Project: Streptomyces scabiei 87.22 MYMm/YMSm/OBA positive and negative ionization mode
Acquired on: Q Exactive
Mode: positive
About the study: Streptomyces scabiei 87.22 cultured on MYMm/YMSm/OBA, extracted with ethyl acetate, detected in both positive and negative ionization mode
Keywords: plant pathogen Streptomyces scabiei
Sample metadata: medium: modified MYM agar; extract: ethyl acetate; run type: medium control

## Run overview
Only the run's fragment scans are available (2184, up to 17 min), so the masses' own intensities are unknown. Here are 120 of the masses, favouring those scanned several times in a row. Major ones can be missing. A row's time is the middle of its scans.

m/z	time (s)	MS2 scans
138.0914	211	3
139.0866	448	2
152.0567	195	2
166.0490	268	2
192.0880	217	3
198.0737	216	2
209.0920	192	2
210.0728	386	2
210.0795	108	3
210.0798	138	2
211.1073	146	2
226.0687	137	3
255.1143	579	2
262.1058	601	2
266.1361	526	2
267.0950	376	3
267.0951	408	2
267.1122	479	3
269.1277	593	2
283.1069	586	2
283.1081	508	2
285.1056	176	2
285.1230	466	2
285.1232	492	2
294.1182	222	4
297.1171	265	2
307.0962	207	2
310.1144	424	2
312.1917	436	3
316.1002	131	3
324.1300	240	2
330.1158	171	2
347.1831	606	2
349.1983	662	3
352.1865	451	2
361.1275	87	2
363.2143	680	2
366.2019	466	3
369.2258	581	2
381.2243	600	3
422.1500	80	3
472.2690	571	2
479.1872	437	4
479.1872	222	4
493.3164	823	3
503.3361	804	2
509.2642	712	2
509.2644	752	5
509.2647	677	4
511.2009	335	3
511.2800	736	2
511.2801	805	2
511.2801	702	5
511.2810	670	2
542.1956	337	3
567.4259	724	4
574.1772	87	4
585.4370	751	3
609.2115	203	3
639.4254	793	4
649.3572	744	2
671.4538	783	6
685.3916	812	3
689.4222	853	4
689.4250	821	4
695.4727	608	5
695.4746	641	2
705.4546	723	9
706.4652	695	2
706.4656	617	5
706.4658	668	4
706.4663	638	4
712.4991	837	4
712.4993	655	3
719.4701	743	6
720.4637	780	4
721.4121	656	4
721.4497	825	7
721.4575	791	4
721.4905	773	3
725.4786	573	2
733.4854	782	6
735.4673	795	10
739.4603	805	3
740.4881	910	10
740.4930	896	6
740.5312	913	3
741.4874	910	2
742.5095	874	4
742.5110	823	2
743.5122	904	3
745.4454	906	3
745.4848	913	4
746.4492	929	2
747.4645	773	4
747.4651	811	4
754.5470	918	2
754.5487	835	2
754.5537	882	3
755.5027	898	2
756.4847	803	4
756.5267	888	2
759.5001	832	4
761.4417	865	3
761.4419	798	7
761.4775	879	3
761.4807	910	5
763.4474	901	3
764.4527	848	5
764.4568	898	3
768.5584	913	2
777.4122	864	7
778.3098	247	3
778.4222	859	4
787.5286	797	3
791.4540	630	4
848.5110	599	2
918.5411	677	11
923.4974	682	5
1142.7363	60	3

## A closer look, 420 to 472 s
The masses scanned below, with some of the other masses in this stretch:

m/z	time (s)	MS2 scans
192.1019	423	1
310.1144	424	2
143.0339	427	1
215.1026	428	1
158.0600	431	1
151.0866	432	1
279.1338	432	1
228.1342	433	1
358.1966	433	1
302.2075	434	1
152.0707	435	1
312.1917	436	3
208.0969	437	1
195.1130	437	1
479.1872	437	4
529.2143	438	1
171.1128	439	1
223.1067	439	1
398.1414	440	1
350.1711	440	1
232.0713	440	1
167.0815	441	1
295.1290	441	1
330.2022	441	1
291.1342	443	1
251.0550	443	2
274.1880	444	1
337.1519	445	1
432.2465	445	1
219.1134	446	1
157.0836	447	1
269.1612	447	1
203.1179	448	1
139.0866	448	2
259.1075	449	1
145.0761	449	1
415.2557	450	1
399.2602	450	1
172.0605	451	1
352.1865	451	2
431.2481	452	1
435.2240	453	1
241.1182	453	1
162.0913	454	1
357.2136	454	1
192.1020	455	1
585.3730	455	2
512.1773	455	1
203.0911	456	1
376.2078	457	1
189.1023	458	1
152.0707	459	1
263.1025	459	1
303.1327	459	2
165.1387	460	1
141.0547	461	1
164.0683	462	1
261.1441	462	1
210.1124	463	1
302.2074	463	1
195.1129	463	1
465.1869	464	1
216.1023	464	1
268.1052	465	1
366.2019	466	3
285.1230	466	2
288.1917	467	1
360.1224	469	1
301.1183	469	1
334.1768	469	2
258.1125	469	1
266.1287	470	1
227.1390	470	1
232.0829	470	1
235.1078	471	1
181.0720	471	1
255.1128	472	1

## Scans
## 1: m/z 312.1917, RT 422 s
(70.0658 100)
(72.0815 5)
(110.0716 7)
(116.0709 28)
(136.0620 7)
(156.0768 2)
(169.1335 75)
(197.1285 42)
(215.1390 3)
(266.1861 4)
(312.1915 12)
Tentatively Pro-Val-Pro, CC(C)C(NC(=O)C1CCCN1)C(=O)N1CCCC1C(=O)O or a related isomer (C15H25N3O4, [M+H]+). Estimated probability 0.63. Class: Carboxylic acids and derivatives.
Peak assignments:
70.0658: C4H8N+
72.0815: C4H10N+
110.0716: C5H8N3+
116.0709: C5H10NO2+
169.1335: C9H17N2O+
197.1285: C10H17N2O2+
266.1861: C14H24N3O2+ loss of CH2O2
312.1915: C15H26N3O4+ precursor

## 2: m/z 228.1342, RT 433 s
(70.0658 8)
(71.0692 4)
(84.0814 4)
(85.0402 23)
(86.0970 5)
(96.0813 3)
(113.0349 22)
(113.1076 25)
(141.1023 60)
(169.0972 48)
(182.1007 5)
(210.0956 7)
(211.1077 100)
The ion is C10H18N3O3+. Estimated probability 1.00. Class: Carboxylic acids and derivatives. Possibly formed in the source.
Peak assignments:
70.0658: C4H8N+
85.0402: C3H5N2O+
86.0970: C5H12N+
113.0349: C4H5N2O2+
113.1076: C6H13N2+
141.1023: C7H13N2O+ loss of C3H5NO2
169.0972: C8H13N2O2+ loss of C2H5NO
211.1077: C10H15N2O3+ loss of NH3

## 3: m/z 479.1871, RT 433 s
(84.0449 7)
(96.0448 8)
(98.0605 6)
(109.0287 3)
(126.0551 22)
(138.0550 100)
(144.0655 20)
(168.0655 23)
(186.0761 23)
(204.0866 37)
[M+H-H2O]+ of C19H32N2O13; probably (NAG)(NAM)-None, CC(=O)NC1C(OC2C(CO)OC(O)C(NC(C)=O)C2OC(C)C(=O)O)OC(CO)C(O)C1O or a near isomer. Estimated probability 0.82. Class: Organooxygen compounds.
Peak assignments:
84.0449: C4H6NO+
96.0448: C5H6NO+
98.0605: C5H8NO+
126.0551: C6H8NO2+
138.0550: C7H8NO2+
144.0655: C6H10NO3+
168.0655: C8H10NO3+
186.0761: C8H12NO4+
204.0866: C8H14NO5+
Possible structures (probability):
(NAG)(NAM)-None, CC(=O)NC1C(OC2C(CO)OC(O)C(NC(C)=O)C2OC(C)C(=O)O)OC(CO)C(O)C1O as [M+H-H2O]+: 0.24
(NAG)(anNAM)-None, CC(=O)NC1C(OC2C3COC(O3)C(NC(C)=O)C2OC(C)C(=O)O)OC(CO)C(O)C1O as [M+H]+: 0.07
beta-MurNAc-(1->4)-GlcpNAc, CC(=O)NC1C(O)OC(CO)C(OC2OC(CO)C(O)C(OC(C)C(=O)O)C2NC(C)=O)C1O as [M+H-H2O]+: 0.07
CC(=O)NC1C(OC(=O)C(C)OC2C(O)C(CO)OC(O)C2NC(C)=O)OC(CO)C(O)C1O as [M+H-H2O]+: 0.03
other: 0.59

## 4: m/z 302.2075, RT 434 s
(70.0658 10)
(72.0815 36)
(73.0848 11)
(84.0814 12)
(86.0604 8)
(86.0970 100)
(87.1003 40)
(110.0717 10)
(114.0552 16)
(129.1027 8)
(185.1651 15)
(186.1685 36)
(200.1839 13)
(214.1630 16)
Likely formula C14H27N3O4 ([M+H]+, ion C14H28N3O4+). Estimated probability 0.97.
Peak assignments:
70.0658: C4H8N+
72.0815: C4H10N+
84.0814: C5H10N+
86.0604: C4H8NO+
86.0970: C5H12N+
110.0717: C5H8N3+
114.0552: C5H8NO2+
129.1027: C6H13N2O+
185.1651: C10H21N2O+

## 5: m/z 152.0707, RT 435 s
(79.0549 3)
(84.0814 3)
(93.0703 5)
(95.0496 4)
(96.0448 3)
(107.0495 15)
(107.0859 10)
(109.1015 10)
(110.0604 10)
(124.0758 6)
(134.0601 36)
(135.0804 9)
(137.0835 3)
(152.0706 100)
Level 3: related to the [M+H-H2O]+ ion of 3,4-dihydroxyphenylglycol, OCC(O)c1ccc(O)c(O)c1, with +HN -O (-0.9840 Da). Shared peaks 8, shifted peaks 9. That gives C8H10NO2+. The link is tentative.
Peak assignments:
79.0549: C6H7+ loss of C2H3NO2
93.0703: C7H9+ loss of CHNO2
95.0496: C6H7O+ loss of C2H3NO
107.0495: C7H7O+ loss of CH3NO
110.0604: C6H8NO+ loss of C2H2O
124.0758: C7H10NO+ loss of CO
134.0601: C8H8NO+ loss of H2O
152.0706: C8H10NO2+ precursor

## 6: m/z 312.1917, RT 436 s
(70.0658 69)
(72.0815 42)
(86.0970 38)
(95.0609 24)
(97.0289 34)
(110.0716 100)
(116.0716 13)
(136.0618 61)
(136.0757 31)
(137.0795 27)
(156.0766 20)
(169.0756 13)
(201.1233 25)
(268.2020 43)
Likely formula C15H25N3O4 ([M+H]+, ion C15H26N3O4+). A better scan would help confirm this. Estimated probability 0.91.
Peak assignments:
70.0658: C4H8N+
72.0815: C4H10N+
86.0970: C5H12N+
95.0609: C5H7N2+
97.0289: C5H5O2+
110.0716: C5H8N3+
116.0716: C5H10NO2+
136.0757: C8H10NO+
156.0766: C6H10N3O2+
169.0756: C11H9N2+
201.1233: C9H17N2O3+
268.2020: C14H26N3O2+ loss of CO2

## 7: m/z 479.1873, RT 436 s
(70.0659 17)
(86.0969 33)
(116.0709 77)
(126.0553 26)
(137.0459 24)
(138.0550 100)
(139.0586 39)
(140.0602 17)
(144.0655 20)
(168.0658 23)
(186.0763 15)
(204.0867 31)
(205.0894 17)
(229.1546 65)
[M+H-H2O]+ of C19H32N2O13; probably (NAG)(NAM)-None, CC(=O)NC1C(OC2C(CO)OC(O)C(NC(C)=O)C2OC(C)C(=O)O)OC(CO)C(O)C1O or a near isomer. Estimated probability 0.74. Class: Organooxygen compounds.
Peak assignments:
70.0659: C4H8N+
86.0969: C5H12N+
116.0709: C5H10NO2+
126.0553: C6H8NO2+
138.0550: C7H8NO2+
144.0655: C6H10NO3+
168.0658: C8H10NO3+
186.0763: C8H12NO4+
204.0867: C8H14NO5+
205.0894: C15H11N+•
229.1546: C11H21N2O3+
Possible structures (probability):
(NAG)(NAM)-None, CC(=O)NC1C(OC2C(CO)OC(O)C(NC(C)=O)C2OC(C)C(=O)O)OC(CO)C(O)C1O as [M+H-H2O]+: 0.07
(NAG)(anNAM)-None, CC(=O)NC1C(OC2C3COC(O3)C(NC(C)=O)C2OC(C)C(=O)O)OC(CO)C(O)C1O as [M+H]+: 0.04
other: 0.89

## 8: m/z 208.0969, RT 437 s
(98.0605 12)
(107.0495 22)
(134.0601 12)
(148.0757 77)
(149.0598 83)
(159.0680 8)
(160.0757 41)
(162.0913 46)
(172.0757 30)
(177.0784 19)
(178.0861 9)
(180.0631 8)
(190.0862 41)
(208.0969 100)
Likely formula C11H13NO3 ([M+H]+, ion C11H14NO3+). Estimated probability 0.98.
Peak assignments:
98.0605: C5H8NO+
107.0495: C7H7O+
134.0601: C8H8NO+ loss of C3H6O2
148.0757: C9H10NO+ loss of C2H4O2
149.0598: C9H9O2+ loss of C2H5NO
160.0757: C10H10NO+ loss of CH4O2
162.0913: C10H12NO+ loss of CH2O2
172.0757: C11H10NO+ loss of 2 H2O
177.0784: C10H11NO2+•
178.0861: C10H12NO2+ loss of CH2O
190.0862: C11H12NO2+ loss of H2O
208.0969: C11H14NO3+ precursor

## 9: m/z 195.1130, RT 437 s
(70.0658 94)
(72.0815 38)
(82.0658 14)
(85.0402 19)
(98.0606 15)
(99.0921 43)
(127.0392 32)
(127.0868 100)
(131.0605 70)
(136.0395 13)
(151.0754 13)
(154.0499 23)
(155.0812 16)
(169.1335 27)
Tentative composition C10H15N2O2+. Estimated probability 0.65.
Peak assignments:
70.0658: C4H8N+
72.0815: C4H10N+
82.0658: C5H8N+
85.0402: C3H5N2O+
98.0606: C5H8NO+ loss of C5H7NO
99.0921: C5H11N2+ loss of C5H4O2
127.0868: C6H11N2O+ loss of C4H4O
131.0605: C8H7N2+
136.0395: C7H6NO2+ loss of C3H9N
151.0754: C9H11O2+ loss of CH4N2
155.0812: C7H11N2O2+ loss of C3H4

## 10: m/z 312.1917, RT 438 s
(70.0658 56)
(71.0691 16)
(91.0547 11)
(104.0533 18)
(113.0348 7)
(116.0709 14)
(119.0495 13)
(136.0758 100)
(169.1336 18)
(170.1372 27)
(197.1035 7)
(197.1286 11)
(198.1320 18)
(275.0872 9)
Likely formula C15H25N3O4 ([M+H]+, ion C15H26N3O4+). Estimated probability 0.96.
Peak assignments:
70.0658: C4H8N+
91.0547: C7H7+
113.0348: C4H5N2O2+
116.0709: C5H10NO2+
119.0495: C8H7O+
136.0758: C8H10NO+
169.1336: C9H17N2O+
197.1286: C10H17N2O2+

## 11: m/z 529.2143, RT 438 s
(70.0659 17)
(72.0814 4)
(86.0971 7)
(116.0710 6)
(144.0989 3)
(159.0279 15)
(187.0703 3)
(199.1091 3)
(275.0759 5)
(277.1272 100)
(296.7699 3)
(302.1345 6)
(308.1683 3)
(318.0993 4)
Small ions: 116.0710 C5H10NO2+, 86.0971 C5H12N+. No formula scored well. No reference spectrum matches.

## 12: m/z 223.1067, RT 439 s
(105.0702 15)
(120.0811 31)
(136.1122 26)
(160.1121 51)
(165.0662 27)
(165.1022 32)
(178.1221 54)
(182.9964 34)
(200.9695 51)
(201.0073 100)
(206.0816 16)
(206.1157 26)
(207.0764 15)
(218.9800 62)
Mass differences fit NH3 to 206.0816. Small ions: 165.1022 C9H13N2O+, 160.1121 C11H14N+, 136.1122 C9H14N+, 120.0811 C8H10N+, 105.0702 C8H9+. Commonly read as 120.0811 (phenylalanine immonium), though other structures fit. No formula scored well. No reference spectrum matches.

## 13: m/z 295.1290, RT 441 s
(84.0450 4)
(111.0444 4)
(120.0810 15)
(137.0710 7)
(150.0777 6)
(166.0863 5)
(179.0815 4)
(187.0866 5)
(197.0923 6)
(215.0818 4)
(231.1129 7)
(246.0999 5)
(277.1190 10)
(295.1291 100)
Likely formula C14H18N2O5 ([M+H]+, ion C14H19N2O5+). Estimated probability 0.84.
Peak assignments:
84.0450: C4H6NO+
111.0444: C6H7O2+
120.0810: C8H10N+
137.0710: C7H9N2O+
166.0863: C9H12NO2+
179.0815: C9H11N2O2+
187.0866: C11H11N2O+
197.0923: C9H13N2O3+ loss of C5H6O2
215.0818: C12H11N2O2+
231.1129: C13H15N2O2+ loss of CH2O2 + H2O
246.0999: C13H14N2O3+•
277.1190: C14H17N2O4+ loss of H2O
295.1291: C14H19N2O5+ precursor

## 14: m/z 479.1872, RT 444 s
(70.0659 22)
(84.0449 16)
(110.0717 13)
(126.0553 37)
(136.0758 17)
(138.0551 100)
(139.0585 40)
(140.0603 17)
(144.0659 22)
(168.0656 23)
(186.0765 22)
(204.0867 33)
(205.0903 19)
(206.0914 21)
[M+H-H2O]+ of C19H32N2O13; probably (NAG)(NAM)-None, CC(=O)NC1C(OC2C(CO)OC(O)C(NC(C)=O)C2OC(C)C(=O)O)OC(CO)C(O)C1O or a near isomer. Estimated probability 0.76. Class: Organooxygen compounds.
Peak assignments:
70.0659: C4H8N+
84.0449: C4H6NO+
126.0553: C6H8NO2+
136.0758: C8H10NO+
138.0551: C7H8NO2+
144.0659: C6H10NO3+
168.0656: C8H10NO3+
186.0765: C8H12NO4+
204.0867: C8H14NO5+
Possible structures (probability):
(NAG)(NAM)-None, CC(=O)NC1C(OC2C(CO)OC(O)C(NC(C)=O)C2OC(C)C(=O)O)OC(CO)C(O)C1O as [M+H-H2O]+: 0.07
(NAG)(anNAM)-None, CC(=O)NC1C(OC2C3COC(O3)C(NC(C)=O)C2OC(C)C(=O)O)OC(CO)C(O)C1O as [M+H]+: 0.04
other: 0.89

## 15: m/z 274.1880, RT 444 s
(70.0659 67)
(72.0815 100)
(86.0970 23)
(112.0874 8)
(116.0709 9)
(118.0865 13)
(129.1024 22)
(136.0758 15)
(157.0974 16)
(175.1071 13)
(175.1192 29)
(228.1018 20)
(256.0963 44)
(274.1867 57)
Likely formula C11H23N5O3 ([M+H]+, ion C11H24N5O3+). Estimated probability 0.94. Class: Carboxylic acids and derivatives.
Peak assignments:
70.0659: C4H8N+
72.0815: C4H10N+
86.0970: C5H12N+
112.0874: C5H10N3+
116.0709: C5H10NO2+
118.0865: C5H12NO2+
129.1024: C6H13N2O+
136.0758: C8H10NO+
157.0974: C7H13N2O2+
175.1192: C6H15N4O2+ loss of C5H9NO
274.1867: C11H24N5O3+ precursor

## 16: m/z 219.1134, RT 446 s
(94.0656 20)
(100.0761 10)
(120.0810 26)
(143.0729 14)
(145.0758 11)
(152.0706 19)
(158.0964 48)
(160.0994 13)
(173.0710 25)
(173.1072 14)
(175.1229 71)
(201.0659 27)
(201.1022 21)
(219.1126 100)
The ion is C12H15N2O2+. Estimated probability 0.99.
Peak assignments:
94.0656: C6H8N+
100.0761: C5H10NO+
120.0810: C8H10N+ loss of C4H5NO2
143.0729: C10H9N+•
145.0758: C9H9N2+ loss of C3H6O2
152.0706: C8H10NO2+ loss of C4H5N
158.0964: C11H12N+ loss of CH3NO2
173.0710: C10H9N2O+ loss of C2H6O
173.1072: C11H13N2+ loss of CH2O2
175.1229: C11H15N2+ loss of CO2
201.1022: C12H13N2O+ loss of H2O
219.1126: C12H15N2O2+ precursor

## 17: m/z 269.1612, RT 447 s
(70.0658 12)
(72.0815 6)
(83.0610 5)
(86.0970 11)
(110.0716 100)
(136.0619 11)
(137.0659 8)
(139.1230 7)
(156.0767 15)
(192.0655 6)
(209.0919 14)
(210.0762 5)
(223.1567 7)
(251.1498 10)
C12H20N4O3, [M+H]+: Histidinyl-Isoleucine or an isomer (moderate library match). CCC(C)C(NC(=O)C(N)Cc1c[nH]cn1)C(=O)O Alternative with the same formula: Histidinyl-Leucine (CC(C)CC(NC(=O)C(N)Cc1c[nH]cn1)C(=O)O). Class: Organic acids and derivatives > Carboxylic acids and derivatives.
Peak assignments:
70.0658: C4H8N+
72.0815: C4H10N+
83.0610: C4H7N2+
86.0970: C5H12N+
110.0716: C5H8N3+
156.0767: C6H10N3O2+
223.1567: C11H19N4O+ loss of CH2O2
251.1498: C12H19N4O2+ loss of H2O

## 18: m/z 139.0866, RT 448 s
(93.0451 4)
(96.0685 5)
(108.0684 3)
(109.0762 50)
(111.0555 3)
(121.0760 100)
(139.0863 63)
Likely formula C7H10N2O ([M+H]+, ion C7H11N2O+). Estimated probability 0.93.
Peak assignments:
109.0762: C6H9N2+ loss of CH2O
121.0760: C7H9N2+ loss of H2O
139.0863: C7H11N2O+ precursor
Possible structures for C7H10N2O [M+H]+ (probability):
2-(3-methylpyrazin-2-yl)ethanol, Cc1nccnc1CCO: 0.30
2-(6-methylpyrazin-2-yl)ethanol, Cc1cncc(CCO)n1: 0.21
2-(5-methylpyrazin-2-yl)ethanol, Cc1cnc(CCO)cn1: 0.05
3-(2-methyl-1H-imidazol-5-yl)prop-2-en-1-ol, Cc1ncc(C=CCO)[nH]1: 0.03
other: 0.41

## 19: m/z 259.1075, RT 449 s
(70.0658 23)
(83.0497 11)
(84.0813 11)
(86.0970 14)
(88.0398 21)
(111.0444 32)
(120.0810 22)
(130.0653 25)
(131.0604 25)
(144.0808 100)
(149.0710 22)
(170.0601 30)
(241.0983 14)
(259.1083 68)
Likely formula C14H14N2O3 ([M+H]+, ion C14H15N2O3+). Estimated probability 0.81.
Peak assignments:
70.0658: C4H8N+
83.0497: C5H7O+
84.0813: C5H10N+
88.0398: C3H6NO2+
111.0444: C6H7O2+
120.0810: C8H10N+
130.0653: C9H8N+
131.0604: C8H7N2+
144.0808: C10H10N+
149.0710: C8H9N2O+
170.0601: C11H8NO+ loss of C3H7NO2
241.0983: C14H13N2O2+ loss of H2O
259.1083: C14H15N2O3+ precursor

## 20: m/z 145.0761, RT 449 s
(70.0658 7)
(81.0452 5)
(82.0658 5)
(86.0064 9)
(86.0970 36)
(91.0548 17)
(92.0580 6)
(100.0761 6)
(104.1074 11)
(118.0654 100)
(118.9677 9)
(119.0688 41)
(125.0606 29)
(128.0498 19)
Likely formula C9H8N2 ([M+H]+, ion C9H9N2+). Estimated probability 0.95.
Peak assignments:
81.0452: C4H5N2+ loss of C5H4
91.0548: C7H7+ loss of C2H2N2
118.0654: C8H8N+ loss of HCN
128.0498: C9H6N+ loss of NH3

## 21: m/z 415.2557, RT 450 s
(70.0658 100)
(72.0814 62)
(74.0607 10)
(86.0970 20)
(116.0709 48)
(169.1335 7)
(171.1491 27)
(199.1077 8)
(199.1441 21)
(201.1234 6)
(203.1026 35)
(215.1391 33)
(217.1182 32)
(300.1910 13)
Likely formula C19H34N4O6 ([M+H]+, ion C19H35N4O6+). Estimated probability 0.94.
Peak assignments:
70.0658: C4H8N+
72.0814: C4H10N+
74.0607: C3H8NO+
86.0970: C5H12N+
116.0709: C5H10NO2+
169.1335: C9H17N2O+
171.1491: C9H19N2O+
199.1077: C9H15N2O3+
199.1441: C10H19N2O2+
201.1234: C9H17N2O3+
203.1026: C8H15N2O4+
215.1391: C10H19N2O3+
217.1182: C9H17N2O4+

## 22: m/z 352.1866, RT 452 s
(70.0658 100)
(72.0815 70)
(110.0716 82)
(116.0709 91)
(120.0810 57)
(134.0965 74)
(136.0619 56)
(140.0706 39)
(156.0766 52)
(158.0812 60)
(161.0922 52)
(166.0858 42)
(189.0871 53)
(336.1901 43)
Likely formula C17H25N3O5 ([M+H]+, ion C17H26N3O5+). Estimated probability 0.80.
Peak assignments:
70.0658: C4H8N+
72.0815: C4H10N+
110.0716: C5H8N3+
116.0709: C5H10NO2+
120.0810: C8H10N+
134.0965: C9H12N+
140.0706: C7H10NO2+
156.0766: C6H10N3O2+
158.0812: C7H12NO3+
161.0922: C6H13N2O3+
166.0858: C9H12NO2+
189.0871: C7H13N2O4+

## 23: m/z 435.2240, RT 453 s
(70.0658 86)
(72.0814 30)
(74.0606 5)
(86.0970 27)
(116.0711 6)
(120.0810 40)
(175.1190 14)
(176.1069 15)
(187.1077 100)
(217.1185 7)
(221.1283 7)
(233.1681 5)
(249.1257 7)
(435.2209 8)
Likely formula C21H30N4O6 ([M+H]+, ion C21H31N4O6+). Estimated probability 0.95. Class: Polypeptides.
Peak assignments:
70.0658: C4H8N+
72.0814: C4H10N+
74.0606: C3H8NO+
86.0970: C5H12N+
116.0711: C5H10NO2+
120.0810: C8H10N+
175.1190: C6H15N4O2+
176.1069: C11H14NO+
187.1077: C8H15N2O3+
217.1185: C9H17N2O4+
221.1283: C12H17N2O2+
435.2209: C21H31N4O6+ precursor
Possible structures for C21H30N4O6 [M+H]+ (probability):
CC(NC(=O)C1CCCN1C(=O)C(Cc1ccccc1)NC(=O)C(N)C(C)O)C(=O)O (in silico): 0.11
CC(NC(=O)C1CCCN1C(=O)C(NC(=O)C(N)Cc1ccccc1)C(C)O)C(=O)O (in silico): 0.05
other: 0.84

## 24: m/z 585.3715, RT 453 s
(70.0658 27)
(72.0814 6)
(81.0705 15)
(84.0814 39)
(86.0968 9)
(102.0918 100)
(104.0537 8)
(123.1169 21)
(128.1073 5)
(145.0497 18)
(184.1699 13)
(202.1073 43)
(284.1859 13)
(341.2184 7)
Small ions: 145.0497 C6H9O4+, 128.1073 C7H14NO+, 123.1169 C9H15+, 102.0918 C5H12NO+, 86.0968 C5H12N+, 84.0814 C5H10N+, 72.0814 C4H10N+. Commonly read as 84.0814 (lysine or pipecolate immonium), though other structures fit. Tentative formulas, best first: C34H53N2O4S+, score 0.11. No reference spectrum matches.

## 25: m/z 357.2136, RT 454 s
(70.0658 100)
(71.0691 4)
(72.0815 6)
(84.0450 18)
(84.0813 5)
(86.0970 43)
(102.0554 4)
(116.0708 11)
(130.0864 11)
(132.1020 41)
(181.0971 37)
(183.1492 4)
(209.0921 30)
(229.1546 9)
Likely formula C16H28N4O5 ([M+H]+, ion C16H29N4O5+). Estimated probability 0.95. Class: Carboxylic acids and derivatives.
Peak assignments:
70.0658: C4H8N+
72.0815: C4H10N+
84.0450: C4H6NO+
84.0813: C5H10N+
86.0970: C5H12N+
102.0554: C4H8NO2+
116.0708: C5H10NO2+
130.0864: C6H12NO2+
132.1020: C6H14NO2+
181.0971: C9H13N2O2+
183.1492: C10H19N2O+
209.0921: C10H13N2O3+
229.1546: C11H21N2O3+
Possible structures for C16H28N4O5 [M+H]+ (probability):
Gln-Leu-Pro, CC(C)CC(NC(=O)C(N)CCC(N)=O)C(=O)N1CCCC1C(=O)O: 0.12
Gln-Ile-Pro, CCC(C)C(NC(=O)C(N)CCC(N)=O)C(=O)N1CCCC1C(=O)O: 0.08
other: 0.80

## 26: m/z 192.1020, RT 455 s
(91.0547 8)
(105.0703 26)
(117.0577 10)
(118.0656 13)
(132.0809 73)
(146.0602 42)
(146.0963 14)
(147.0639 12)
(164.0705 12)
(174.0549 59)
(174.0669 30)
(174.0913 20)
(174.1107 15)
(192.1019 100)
The ion is C11H14NO2+. Estimated probability 0.99.
Peak assignments:
91.0547: C7H7+
105.0703: C8H9+ loss of C3H5NO2
117.0577: C8H7N+•
118.0656: C8H8N+ loss of C3H6O2
132.0809: C9H10N+ loss of C2H4O2
146.0602: C9H8NO+ loss of C2H6O
146.0963: C10H12N+ loss of CH2O2
164.0705: C9H10NO2+ loss of C2H4
174.0669: C11H10O2+•
174.0913: C11H12NO+ loss of H2O
192.1019: C11H14NO2+ precursor

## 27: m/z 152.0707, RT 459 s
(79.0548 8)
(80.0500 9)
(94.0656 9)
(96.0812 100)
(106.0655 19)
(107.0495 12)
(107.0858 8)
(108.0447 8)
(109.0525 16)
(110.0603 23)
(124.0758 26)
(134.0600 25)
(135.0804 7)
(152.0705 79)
The ion is C8H10NO2+. Estimated probability 1.00.
Peak assignments:
79.0548: C6H7+ loss of C2H3NO2
80.0500: C5H6N+ loss of C3H4O2
94.0656: C6H8N+ loss of C2H2O2
96.0812: C6H10N+ loss of C2O2
106.0655: C7H8N+ loss of CH2O2
107.0495: C7H7O+ loss of CH3NO
108.0447: C6H6NO+ loss of C2H4O
109.0525: C6H7NO+•
110.0603: C6H8NO+ loss of C2H2O
124.0758: C7H10NO+ loss of CO
134.0600: C8H8NO+ loss of H2O
152.0705: C8H10NO2+ precursor

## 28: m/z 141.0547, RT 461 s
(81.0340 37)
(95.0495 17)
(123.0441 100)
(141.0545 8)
Likely formula C7H8O3 ([M+H]+, ion C7H9O3+). Estimated probability 0.95.
Peak assignments:
81.0340: C5H5O+ loss of C2H4O2
95.0495: C6H7O+ loss of CH2O2
123.0441: C7H7O2+ loss of H2O
141.0545: C7H9O3+ precursor

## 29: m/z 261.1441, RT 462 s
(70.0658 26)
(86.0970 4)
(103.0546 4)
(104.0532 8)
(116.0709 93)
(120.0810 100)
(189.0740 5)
The ion is C11H21N2O5+. Estimated probability 0.98. Class: Carboxylic acids and derivatives.
Peak assignments:
70.0658: C4H8N+
86.0970: C5H12N+
116.0709: C5H10NO2+
120.0810: C8H10N+

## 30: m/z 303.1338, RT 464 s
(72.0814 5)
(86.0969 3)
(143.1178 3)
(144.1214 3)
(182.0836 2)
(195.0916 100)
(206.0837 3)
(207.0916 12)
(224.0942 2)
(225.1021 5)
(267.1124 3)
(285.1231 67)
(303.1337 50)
The ion is C16H19N2O4+. Estimated probability 1.00. Class: Harmala alkaloids.
Peak assignments:
72.0814: C4H10N+
195.0916: C13H11N2+
207.0916: C14H11N2+
225.1021: C14H13N2O+ loss of C2H6O3
285.1231: C16H17N2O3+ loss of H2O
303.1337: C16H19N2O4+ precursor

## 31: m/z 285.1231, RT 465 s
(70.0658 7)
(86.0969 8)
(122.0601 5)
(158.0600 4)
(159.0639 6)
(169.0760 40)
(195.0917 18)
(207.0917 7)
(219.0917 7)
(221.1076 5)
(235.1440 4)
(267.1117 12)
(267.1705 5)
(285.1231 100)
Likely formula C16H16N2O3 ([M+H]+, ion C16H17N2O3+). Estimated probability 0.85.
Peak assignments:
70.0658: C4H8N+
122.0601: C7H8NO+
158.0600: C10H8NO+
169.0760: C11H9N2+
195.0917: C13H11N2+ loss of C3H6O3
207.0917: C14H11N2+ loss of C2H6O3
219.0917: C15H11N2+
221.1076: C15H13N2+ loss of CH2O2 + H2O
285.1231: C16H17N2O3+ precursor
Possible structures for C16H16N2O3 [M+H]+ (probability):
4-benzo[g]quinoxalin-3-ylbutane-1,2,3-triol, OCC(O)C(O)Cc1cnc2cc3ccccc3cc2n1: 0.12
5-(9H-pyrido[3,4-b]indol-1-yl)pent-4-ene-1,2,3-triol, OCC(O)C(O)C=Cc1nccc2c1[nH]c1ccccc12: 0.12
other: 0.76

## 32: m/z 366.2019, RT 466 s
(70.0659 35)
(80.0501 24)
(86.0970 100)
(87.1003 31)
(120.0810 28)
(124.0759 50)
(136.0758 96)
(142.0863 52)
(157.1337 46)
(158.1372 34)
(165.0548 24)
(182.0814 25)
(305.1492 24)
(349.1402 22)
Likely formula C18H27N3O5 ([M+H]+, ion C18H28N3O5+). Estimated probability 0.77.
Peak assignments:
70.0659: C4H8N+
80.0501: C5H6N+
86.0970: C5H12N+
120.0810: C8H10N+
124.0759: C7H10NO+
136.0758: C8H10NO+
142.0863: C7H12NO2+
157.1337: C8H17N2O+
165.0548: C9H9O3+
182.0814: C9H12NO3+
305.1492: C16H21N2O4+ loss of C2H7NO
Possible structures for C18H27N3O5 [M+H]+ (probability):
Ala-Leu-Tyr, CC(C)CC(NC(=O)C(C)N)C(=O)NC(Cc1ccc(O)cc1)C(=O)O: 0.08
Leu-Ala-Tyr, CC(C)CC(N)C(=O)NC(C)C(=O)NC(Cc1ccc(O)cc1)C(=O)O: 0.05
Ile-Ala-Tyr, CCC(C)C(N)C(=O)NC(C)C(=O)NC(Cc1ccc(O)cc1)C(=O)O: 0.05
other: 0.82

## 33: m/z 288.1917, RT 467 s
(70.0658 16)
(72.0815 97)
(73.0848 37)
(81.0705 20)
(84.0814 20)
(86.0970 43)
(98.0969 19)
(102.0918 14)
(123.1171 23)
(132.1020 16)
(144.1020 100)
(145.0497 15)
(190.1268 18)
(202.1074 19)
Likely formula C13H25N3O4 ([M+H]+, ion C13H26N3O4+). Estimated probability 0.92.
Peak assignments:
70.0658: C4H8N+
72.0815: C4H10N+
81.0705: C6H9+
84.0814: C5H10N+
86.0970: C5H12N+
98.0969: C6H12N+
102.0918: C5H12NO+
123.1171: C9H15+
132.1020: C6H14NO2+
144.1020: C7H14NO2+
145.0497: C6H9O4+
202.1074: C9H16NO4+ loss of C4H10N2

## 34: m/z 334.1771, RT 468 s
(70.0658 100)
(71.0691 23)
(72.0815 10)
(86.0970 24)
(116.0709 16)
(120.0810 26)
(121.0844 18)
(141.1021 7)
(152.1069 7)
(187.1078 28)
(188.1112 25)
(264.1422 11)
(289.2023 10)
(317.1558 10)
Likely formula C17H23N3O4 ([M+H]+, ion C17H24N3O4+). Estimated probability 0.98.
Peak assignments:
70.0658: C4H8N+
72.0815: C4H10N+
86.0970: C5H12N+
116.0709: C5H10NO2+
120.0810: C8H10N+
141.1021: C7H13N2O+
152.1069: C9H14NO+
187.1078: C8H15N2O3+

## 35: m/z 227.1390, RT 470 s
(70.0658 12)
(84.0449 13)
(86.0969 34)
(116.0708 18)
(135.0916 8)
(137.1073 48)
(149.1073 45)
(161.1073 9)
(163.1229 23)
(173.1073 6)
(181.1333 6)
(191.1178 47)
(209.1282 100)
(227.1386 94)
Likely formula C11H18N2O3 ([M+H]+, ion C11H19N2O3+). Estimated probability 0.95. Class: Diazines.
Peak assignments:
70.0658: C4H8N+
84.0449: C4H6NO+
86.0969: C5H12N+
116.0708: C5H10NO2+
135.0916: C8H11N2+ loss of C3H8O3
137.1073: C8H13N2+ loss of C3H6O3
149.1073: C9H13N2+ loss of C2H6O3
161.1073: C10H13N2+
163.1229: C10H15N2+ loss of CH2O2 + H2O
173.1073: C11H13N2+ loss of 3 H2O
181.1333: C10H17N2O+ loss of CH2O2
191.1178: C11H15N2O+ loss of 2 H2O
209.1282: C11H17N2O2+ loss of H2O
227.1386: C11H19N2O3+ precursor
Possible structures for C11H18N2O3 [M+H]+ (probability):
Cc1nc(C)c(CC(O)C(O)CO)nc1C (in silico): 0.12
other: 0.88

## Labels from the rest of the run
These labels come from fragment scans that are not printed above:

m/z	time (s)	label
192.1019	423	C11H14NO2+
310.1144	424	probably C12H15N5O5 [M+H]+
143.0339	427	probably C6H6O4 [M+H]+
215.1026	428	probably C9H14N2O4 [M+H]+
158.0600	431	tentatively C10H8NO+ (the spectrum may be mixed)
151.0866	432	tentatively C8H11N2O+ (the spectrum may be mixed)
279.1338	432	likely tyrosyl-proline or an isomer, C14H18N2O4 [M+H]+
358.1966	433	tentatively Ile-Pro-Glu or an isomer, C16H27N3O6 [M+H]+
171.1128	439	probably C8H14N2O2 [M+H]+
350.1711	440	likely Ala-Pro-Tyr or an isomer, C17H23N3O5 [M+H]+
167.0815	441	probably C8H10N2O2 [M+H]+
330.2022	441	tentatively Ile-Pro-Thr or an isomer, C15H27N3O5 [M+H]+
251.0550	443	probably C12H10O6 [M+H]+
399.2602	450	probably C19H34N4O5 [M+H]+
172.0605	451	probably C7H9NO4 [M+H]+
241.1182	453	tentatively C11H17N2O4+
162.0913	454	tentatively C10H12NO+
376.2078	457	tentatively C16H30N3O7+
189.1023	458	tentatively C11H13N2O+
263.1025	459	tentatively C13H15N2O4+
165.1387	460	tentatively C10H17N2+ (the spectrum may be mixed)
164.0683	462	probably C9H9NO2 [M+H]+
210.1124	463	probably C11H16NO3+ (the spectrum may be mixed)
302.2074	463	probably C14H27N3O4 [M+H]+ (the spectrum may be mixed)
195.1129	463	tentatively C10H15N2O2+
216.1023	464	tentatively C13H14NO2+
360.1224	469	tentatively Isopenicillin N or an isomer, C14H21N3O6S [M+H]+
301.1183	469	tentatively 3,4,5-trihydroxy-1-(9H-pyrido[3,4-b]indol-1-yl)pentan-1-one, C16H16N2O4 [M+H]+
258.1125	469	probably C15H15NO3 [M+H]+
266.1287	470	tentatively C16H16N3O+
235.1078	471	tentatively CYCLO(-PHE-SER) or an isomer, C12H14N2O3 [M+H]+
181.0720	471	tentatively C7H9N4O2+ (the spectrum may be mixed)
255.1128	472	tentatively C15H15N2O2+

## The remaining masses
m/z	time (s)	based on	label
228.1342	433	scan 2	C10H18N3O3+
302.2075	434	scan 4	probably C14H27N3O4 [M+H]+
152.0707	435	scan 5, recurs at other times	C8H10NO2+ (perhaps background, or a peak's tail)
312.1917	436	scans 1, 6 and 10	tentatively Pro-Val-Pro or an isomer, C15H25N3O4 [M+H]+
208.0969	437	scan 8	probably C11H13NO3 [M+H]+
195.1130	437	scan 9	tentatively C10H15N2O2+
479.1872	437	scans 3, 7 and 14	likely (NAG)(NAM)-None or an isomer, C19H32N2O13 [M+H-H2O]+
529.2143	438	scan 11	unknown
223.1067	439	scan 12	unknown
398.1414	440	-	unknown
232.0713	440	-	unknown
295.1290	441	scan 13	probably C14H18N2O5 [M+H]+
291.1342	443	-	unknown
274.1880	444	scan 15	probably C11H23N5O3 [M+H]+
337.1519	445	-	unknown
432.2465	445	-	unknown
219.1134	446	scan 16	C12H15N2O2+
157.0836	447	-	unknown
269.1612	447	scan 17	tentatively Histidinyl-Isoleucine or an isomer, C12H20N4O3 [M+H]+
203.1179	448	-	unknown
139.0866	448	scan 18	probably C7H10N2O [M+H]+
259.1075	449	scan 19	probably C14H14N2O3 [M+H]+
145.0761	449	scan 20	probably C9H8N2 [M+H]+
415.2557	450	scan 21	probably C19H34N4O6 [M+H]+
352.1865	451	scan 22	probably C17H25N3O5 [M+H]+
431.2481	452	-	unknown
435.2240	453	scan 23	probably C21H30N4O6 [M+H]+
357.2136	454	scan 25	probably C16H28N4O5 [M+H]+
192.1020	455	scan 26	C11H14NO2+
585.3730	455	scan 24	unknown
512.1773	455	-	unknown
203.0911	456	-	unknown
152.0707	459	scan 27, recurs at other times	C8H10NO2+ (perhaps background, or a peak's tail)
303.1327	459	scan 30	C16H19N2O4+
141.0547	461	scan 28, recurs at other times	probably C7H8O3 [M+H]+ (perhaps background, or a peak's tail)
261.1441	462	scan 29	C11H21N2O5+
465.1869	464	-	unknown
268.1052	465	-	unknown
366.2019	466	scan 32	probably C18H27N3O5 [M+H]+
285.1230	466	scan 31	probably C16H16N2O3 [M+H]+
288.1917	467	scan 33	probably C13H25N3O4 [M+H]+
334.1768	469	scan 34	probably C17H23N3O4 [M+H]+
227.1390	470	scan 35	probably C11H18N2O3 [M+H]+
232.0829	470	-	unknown